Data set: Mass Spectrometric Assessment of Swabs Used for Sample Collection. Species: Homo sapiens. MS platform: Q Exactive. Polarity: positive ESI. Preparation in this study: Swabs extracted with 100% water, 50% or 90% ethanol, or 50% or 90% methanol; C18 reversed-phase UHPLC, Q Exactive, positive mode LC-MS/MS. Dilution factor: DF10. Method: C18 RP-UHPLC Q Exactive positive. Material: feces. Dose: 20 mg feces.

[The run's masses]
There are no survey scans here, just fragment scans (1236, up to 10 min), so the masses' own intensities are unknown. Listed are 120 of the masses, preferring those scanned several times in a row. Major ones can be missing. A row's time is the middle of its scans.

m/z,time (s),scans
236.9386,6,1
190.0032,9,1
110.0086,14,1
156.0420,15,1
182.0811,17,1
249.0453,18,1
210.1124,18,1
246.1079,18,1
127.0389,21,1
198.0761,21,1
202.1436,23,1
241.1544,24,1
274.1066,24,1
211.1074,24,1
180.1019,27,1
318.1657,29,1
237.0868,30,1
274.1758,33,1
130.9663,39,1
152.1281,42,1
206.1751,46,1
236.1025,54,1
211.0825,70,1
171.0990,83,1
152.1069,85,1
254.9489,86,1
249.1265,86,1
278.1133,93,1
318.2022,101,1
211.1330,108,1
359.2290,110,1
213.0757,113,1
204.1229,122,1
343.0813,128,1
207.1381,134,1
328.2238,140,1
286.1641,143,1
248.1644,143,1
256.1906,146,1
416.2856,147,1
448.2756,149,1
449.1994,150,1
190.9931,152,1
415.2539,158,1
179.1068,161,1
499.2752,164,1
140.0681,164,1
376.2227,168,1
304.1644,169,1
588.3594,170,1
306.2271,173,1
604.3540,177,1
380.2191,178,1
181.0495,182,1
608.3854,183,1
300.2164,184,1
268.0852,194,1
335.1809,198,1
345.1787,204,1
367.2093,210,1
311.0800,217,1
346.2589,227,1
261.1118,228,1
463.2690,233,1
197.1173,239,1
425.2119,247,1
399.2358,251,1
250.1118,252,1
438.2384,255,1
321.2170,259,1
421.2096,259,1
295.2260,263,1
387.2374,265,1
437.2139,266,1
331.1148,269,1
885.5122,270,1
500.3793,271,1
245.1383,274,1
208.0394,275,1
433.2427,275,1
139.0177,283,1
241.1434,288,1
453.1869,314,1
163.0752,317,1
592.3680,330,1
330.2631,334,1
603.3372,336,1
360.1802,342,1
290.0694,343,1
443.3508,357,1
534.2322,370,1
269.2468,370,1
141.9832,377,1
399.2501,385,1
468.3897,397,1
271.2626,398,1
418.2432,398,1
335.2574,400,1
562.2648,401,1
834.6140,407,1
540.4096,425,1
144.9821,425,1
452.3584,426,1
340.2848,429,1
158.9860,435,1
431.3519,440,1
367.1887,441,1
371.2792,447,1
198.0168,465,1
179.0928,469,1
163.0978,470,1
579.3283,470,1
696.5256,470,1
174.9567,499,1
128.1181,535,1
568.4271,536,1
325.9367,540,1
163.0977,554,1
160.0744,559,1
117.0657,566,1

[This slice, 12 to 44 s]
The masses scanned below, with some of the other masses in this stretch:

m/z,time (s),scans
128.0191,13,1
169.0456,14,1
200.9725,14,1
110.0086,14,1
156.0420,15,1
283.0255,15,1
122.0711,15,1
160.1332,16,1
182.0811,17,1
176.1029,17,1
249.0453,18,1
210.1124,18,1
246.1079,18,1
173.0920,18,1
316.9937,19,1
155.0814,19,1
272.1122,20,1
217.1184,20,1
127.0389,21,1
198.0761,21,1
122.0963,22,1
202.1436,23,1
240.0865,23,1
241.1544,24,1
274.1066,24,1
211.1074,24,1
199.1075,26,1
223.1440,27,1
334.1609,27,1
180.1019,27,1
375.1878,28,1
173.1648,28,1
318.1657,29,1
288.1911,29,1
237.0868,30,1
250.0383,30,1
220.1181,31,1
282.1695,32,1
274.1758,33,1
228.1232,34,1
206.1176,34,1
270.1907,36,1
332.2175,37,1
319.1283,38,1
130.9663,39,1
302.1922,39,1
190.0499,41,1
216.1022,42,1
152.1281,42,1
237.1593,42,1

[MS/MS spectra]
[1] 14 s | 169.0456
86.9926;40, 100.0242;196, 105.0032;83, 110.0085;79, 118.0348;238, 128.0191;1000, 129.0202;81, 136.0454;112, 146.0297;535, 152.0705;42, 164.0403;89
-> Reads as magnesium adduct ion (MgC5H9N2O3+).

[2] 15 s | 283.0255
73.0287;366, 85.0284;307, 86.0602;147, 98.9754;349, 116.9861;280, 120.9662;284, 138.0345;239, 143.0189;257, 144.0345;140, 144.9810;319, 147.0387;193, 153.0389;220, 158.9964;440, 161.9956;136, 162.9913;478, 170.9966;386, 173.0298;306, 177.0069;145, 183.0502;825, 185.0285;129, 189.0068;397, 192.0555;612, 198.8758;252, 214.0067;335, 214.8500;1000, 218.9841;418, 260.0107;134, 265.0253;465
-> Small ions: 85.0284 C4H5O2+, 73.0287 C3H5O2+.

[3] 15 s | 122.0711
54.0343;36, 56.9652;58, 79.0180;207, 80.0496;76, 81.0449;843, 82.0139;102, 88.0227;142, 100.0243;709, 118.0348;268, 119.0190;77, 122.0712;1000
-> Ion formula probably C6H8N3+. The call may need more than this one scan.

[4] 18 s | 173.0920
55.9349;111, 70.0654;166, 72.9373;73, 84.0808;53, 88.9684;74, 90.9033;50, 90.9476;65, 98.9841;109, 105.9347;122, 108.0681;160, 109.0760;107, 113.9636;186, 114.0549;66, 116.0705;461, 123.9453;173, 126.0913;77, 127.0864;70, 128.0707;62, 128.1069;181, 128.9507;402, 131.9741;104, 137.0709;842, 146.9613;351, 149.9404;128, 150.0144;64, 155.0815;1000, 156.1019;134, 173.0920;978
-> Losses from the precursor: H2O to 155.0815, 2 H2O to 137.0709, CH2O2 + H2O to 109.0760. Fragment formulas: 155.0815 C7H11N2O2+, 137.0709 C7H9N2O+, 127.0864 C6H11N2O+, 116.0705 C5H10NO2+, 109.0760 C6H9N2+, 70.0654 C4H8N+. Ion C7H13N2O3+, likely [M+H]+ of C7H12N2O3; structure open.

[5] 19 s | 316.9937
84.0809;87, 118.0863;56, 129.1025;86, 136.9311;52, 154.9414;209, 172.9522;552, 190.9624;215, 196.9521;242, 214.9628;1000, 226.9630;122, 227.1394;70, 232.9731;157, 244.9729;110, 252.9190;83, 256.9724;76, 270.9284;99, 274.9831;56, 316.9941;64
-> Reads as inorganic or metal-containing ion.

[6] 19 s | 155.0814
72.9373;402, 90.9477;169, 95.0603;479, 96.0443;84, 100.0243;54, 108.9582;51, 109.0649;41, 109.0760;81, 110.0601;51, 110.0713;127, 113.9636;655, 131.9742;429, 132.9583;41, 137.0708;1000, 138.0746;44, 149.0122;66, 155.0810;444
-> Comes out with scan 4, and the two masses fit one molecule, C7H12N2O3, as [M+H]+ there and [M+H-H2O]+ here. So this ion is probably C7H11N2O2+.

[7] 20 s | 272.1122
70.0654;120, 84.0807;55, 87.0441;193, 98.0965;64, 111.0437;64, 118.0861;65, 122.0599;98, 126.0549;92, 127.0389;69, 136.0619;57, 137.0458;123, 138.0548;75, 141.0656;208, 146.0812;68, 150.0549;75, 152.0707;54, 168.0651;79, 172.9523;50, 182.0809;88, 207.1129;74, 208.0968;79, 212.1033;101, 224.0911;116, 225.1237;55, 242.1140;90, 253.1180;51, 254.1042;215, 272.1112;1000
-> Losses from the precursor: CH2O2 + H2O to 208.0968, C6H10O4 to 126.0549. Small ions: 146.0812 C6H12NO3+, 141.0656 C6H9N2O2+, 118.0861 C5H12NO2+, 87.0441 C4H7O2+, 70.0654 C4H8N+.

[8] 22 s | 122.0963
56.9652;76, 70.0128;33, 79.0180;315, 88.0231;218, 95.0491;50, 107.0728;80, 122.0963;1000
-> Ion formula probably C8H12N+. May be an in-source fragment.

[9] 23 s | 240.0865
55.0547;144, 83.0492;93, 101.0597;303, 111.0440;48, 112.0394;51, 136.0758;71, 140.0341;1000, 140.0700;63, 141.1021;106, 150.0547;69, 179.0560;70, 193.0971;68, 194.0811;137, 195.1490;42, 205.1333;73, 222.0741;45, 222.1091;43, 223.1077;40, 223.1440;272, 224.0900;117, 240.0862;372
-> Losses from the precursor: CH2O2 to 194.0811. Assigned product ions: 140.0341 C6H6NO3+, 101.0597 C5H9O2+, 55.0547 C4H7+. Ion C11H14NO5+, likely [M+H]+ of C11H13NO5; structure open.

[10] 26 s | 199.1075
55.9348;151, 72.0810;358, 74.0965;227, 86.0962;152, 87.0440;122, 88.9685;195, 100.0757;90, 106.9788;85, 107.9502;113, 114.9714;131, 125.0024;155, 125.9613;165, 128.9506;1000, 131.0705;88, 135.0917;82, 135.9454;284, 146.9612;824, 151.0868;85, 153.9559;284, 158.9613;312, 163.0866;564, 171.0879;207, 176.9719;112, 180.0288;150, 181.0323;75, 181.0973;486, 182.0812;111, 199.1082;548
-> Losses from the precursor: NH3 to 182.0812, H2O to 181.0973, 2 H2O to 163.0866. Fragment formulas: 181.0973 C9H13N2O2+, 163.0866 C9H11N2O+. Ion formula probably C9H15N2O3+. Some main peaks are unassigned, so the spectrum may be mixed.

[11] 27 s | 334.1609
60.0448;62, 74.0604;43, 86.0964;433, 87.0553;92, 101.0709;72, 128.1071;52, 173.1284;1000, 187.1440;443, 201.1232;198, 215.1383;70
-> Peaks explained: 187.1440 C9H19N2O2+, 173.1284 C8H17N2O2+. Ion C13H24N3O7+, likely [M+H]+ of C13H23N3O7; structure open.
Ranked candidates for C13H23N3O7 [M+H]+: Ser-Leu-Asp, CC(C)CC(NC(=O)C(N)CO)C(=O)NC(CC(=O)O)C(=O)O, p=0.11; Ser-Ile-Asp, CCC(C)C(NC(=O)C(N)CO)C(=O)NC(CC(=O)O)C(=O)O, p=0.03; something else, p=0.86

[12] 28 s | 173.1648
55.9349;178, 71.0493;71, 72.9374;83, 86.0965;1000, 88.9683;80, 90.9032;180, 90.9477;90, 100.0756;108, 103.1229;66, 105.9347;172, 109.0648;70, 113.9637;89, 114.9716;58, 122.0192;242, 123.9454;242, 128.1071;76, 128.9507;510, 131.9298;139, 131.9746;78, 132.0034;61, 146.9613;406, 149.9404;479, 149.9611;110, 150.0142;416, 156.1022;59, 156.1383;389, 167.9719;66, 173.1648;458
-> Losses from the precursor: NH3 to 156.1383. The ion is C9H21N2O+. A better scan would help confirm this. Some main peaks are unassigned, so the spectrum may be mixed.

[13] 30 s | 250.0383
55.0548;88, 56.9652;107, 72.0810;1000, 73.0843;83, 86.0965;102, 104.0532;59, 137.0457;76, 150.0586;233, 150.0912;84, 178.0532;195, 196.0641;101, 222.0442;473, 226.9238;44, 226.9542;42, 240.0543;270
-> Losses from the precursor: CO to 222.0442. Small ions: 72.0810 C4H10N+, 55.0548 C4H7+. Candidate ion formulas, none certain: C8H12NO6S+ 0.37.

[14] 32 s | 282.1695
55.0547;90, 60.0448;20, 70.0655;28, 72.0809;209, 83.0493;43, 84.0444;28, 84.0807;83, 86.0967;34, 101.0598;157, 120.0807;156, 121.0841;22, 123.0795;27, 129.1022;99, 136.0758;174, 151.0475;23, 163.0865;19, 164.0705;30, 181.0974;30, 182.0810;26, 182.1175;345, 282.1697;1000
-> Assigned ions: 182.1175 C10H16NO2+, 136.0758 C8H10NO+, 72.0809 C4H10N+. Ion formula probably C15H24NO4+.

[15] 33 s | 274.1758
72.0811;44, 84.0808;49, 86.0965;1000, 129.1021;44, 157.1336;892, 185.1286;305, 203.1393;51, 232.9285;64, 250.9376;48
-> Assigned ions: 157.1336 C8H17N2O+, 86.0965 C5H12N+. Ion C12H24N3O4+, likely [M+H]+ of C12H23N3O4; structure open. Likely class: Polypeptides.
Ranked candidates for C12H23N3O4 [M+H]+: Leu-Ala-Ala, CC(C)CC(N)C(=O)NC(C)C(=O)NC(C)C(=O)O, p=0.27; Ile-Ala-Ala, CCC(C)C(N)C(=O)NC(C)C(=O)NC(C)C(=O)O, p=0.11; Ala-Ile-Ala, CCC(C)C(NC(=O)C(C)N)C(=O)NC(C)C(=O)O, p=0.06; Ala-Leu-Ala, CC(C)CC(NC(=O)C(C)N)C(=O)NC(C)C(=O)O, p=0.04; something else, p=0.52

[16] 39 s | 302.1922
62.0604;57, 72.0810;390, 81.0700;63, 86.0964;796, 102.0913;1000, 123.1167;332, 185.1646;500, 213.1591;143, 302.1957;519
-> Small ions: 123.1167 C9H15+, 86.0964 C5H12N+, 81.0700 C6H9+, 72.0810 C4H10N+, 62.0604 C2H8NO+.

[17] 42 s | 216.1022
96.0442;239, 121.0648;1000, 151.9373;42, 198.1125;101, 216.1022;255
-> Assigned ions: 121.0648 C8H9O+, 96.0442 C5H6NO+. Ion C13H14NO2+, likely [M+H]+ of C13H13NO2; structure open.

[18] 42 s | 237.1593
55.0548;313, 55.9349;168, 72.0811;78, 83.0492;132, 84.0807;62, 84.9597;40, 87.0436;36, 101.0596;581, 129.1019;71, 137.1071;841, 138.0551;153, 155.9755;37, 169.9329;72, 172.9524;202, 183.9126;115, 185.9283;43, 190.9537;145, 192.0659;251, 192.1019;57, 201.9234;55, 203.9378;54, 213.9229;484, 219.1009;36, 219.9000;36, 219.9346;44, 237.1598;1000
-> Ion formula probably C13H21N2O2+. A better scan would help confirm this.

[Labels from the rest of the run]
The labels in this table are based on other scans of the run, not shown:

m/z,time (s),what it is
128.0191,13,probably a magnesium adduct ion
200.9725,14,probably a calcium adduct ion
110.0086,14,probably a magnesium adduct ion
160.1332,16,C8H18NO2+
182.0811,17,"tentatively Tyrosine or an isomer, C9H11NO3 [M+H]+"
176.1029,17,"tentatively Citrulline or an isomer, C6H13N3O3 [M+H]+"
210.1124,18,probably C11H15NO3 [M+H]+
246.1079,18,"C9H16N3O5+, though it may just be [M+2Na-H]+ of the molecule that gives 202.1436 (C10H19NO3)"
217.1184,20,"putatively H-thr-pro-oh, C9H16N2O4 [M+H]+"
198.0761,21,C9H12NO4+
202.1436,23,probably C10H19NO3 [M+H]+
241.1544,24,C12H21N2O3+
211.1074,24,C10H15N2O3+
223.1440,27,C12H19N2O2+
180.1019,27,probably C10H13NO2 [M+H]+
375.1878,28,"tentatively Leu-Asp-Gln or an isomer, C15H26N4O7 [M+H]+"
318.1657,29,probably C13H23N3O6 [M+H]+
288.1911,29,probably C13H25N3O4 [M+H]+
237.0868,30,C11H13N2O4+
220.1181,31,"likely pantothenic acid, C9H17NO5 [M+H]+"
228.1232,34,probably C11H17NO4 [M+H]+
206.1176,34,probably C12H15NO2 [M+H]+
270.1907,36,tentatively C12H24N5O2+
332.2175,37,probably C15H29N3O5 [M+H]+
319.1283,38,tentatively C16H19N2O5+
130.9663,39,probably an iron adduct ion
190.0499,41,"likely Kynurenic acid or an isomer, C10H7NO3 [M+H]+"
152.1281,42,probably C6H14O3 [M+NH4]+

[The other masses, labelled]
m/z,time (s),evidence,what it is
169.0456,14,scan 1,probably a magnesium adduct ion
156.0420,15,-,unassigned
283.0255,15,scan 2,unassigned
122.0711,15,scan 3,tentatively C6H8N3+
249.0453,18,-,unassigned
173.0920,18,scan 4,probably C7H12N2O3 [M+H]+
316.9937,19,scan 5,probably an inorganic or metal-containing ion
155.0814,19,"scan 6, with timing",probably [M+H-H2O]+ of the molecule that gives 173.0920 (C7H12N2O3)
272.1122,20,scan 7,unassigned
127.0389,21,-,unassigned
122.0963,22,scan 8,tentatively C8H12N+
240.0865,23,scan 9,probably C11H13NO5 [M+H]+
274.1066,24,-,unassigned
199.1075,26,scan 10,tentatively C9H15N2O3+ (the spectrum may be mixed)
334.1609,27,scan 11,probably C13H23N3O7 [M+H]+
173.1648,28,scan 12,probably C9H21N2O+ (the spectrum may be mixed)
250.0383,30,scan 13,unassigned
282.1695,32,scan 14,tentatively C15H24NO4+
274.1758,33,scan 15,probably C12H23N3O4 [M+H]+
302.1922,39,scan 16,unassigned
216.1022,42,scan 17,probably C13H13NO2 [M+H]+
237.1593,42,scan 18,tentatively C13H21N2O2+

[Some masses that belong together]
- At 18 s, 2 masses probably come from one molecule, C7H12N2O3: 173.0920 [M+H]+ and 155.0814 [M+H-H2O]+.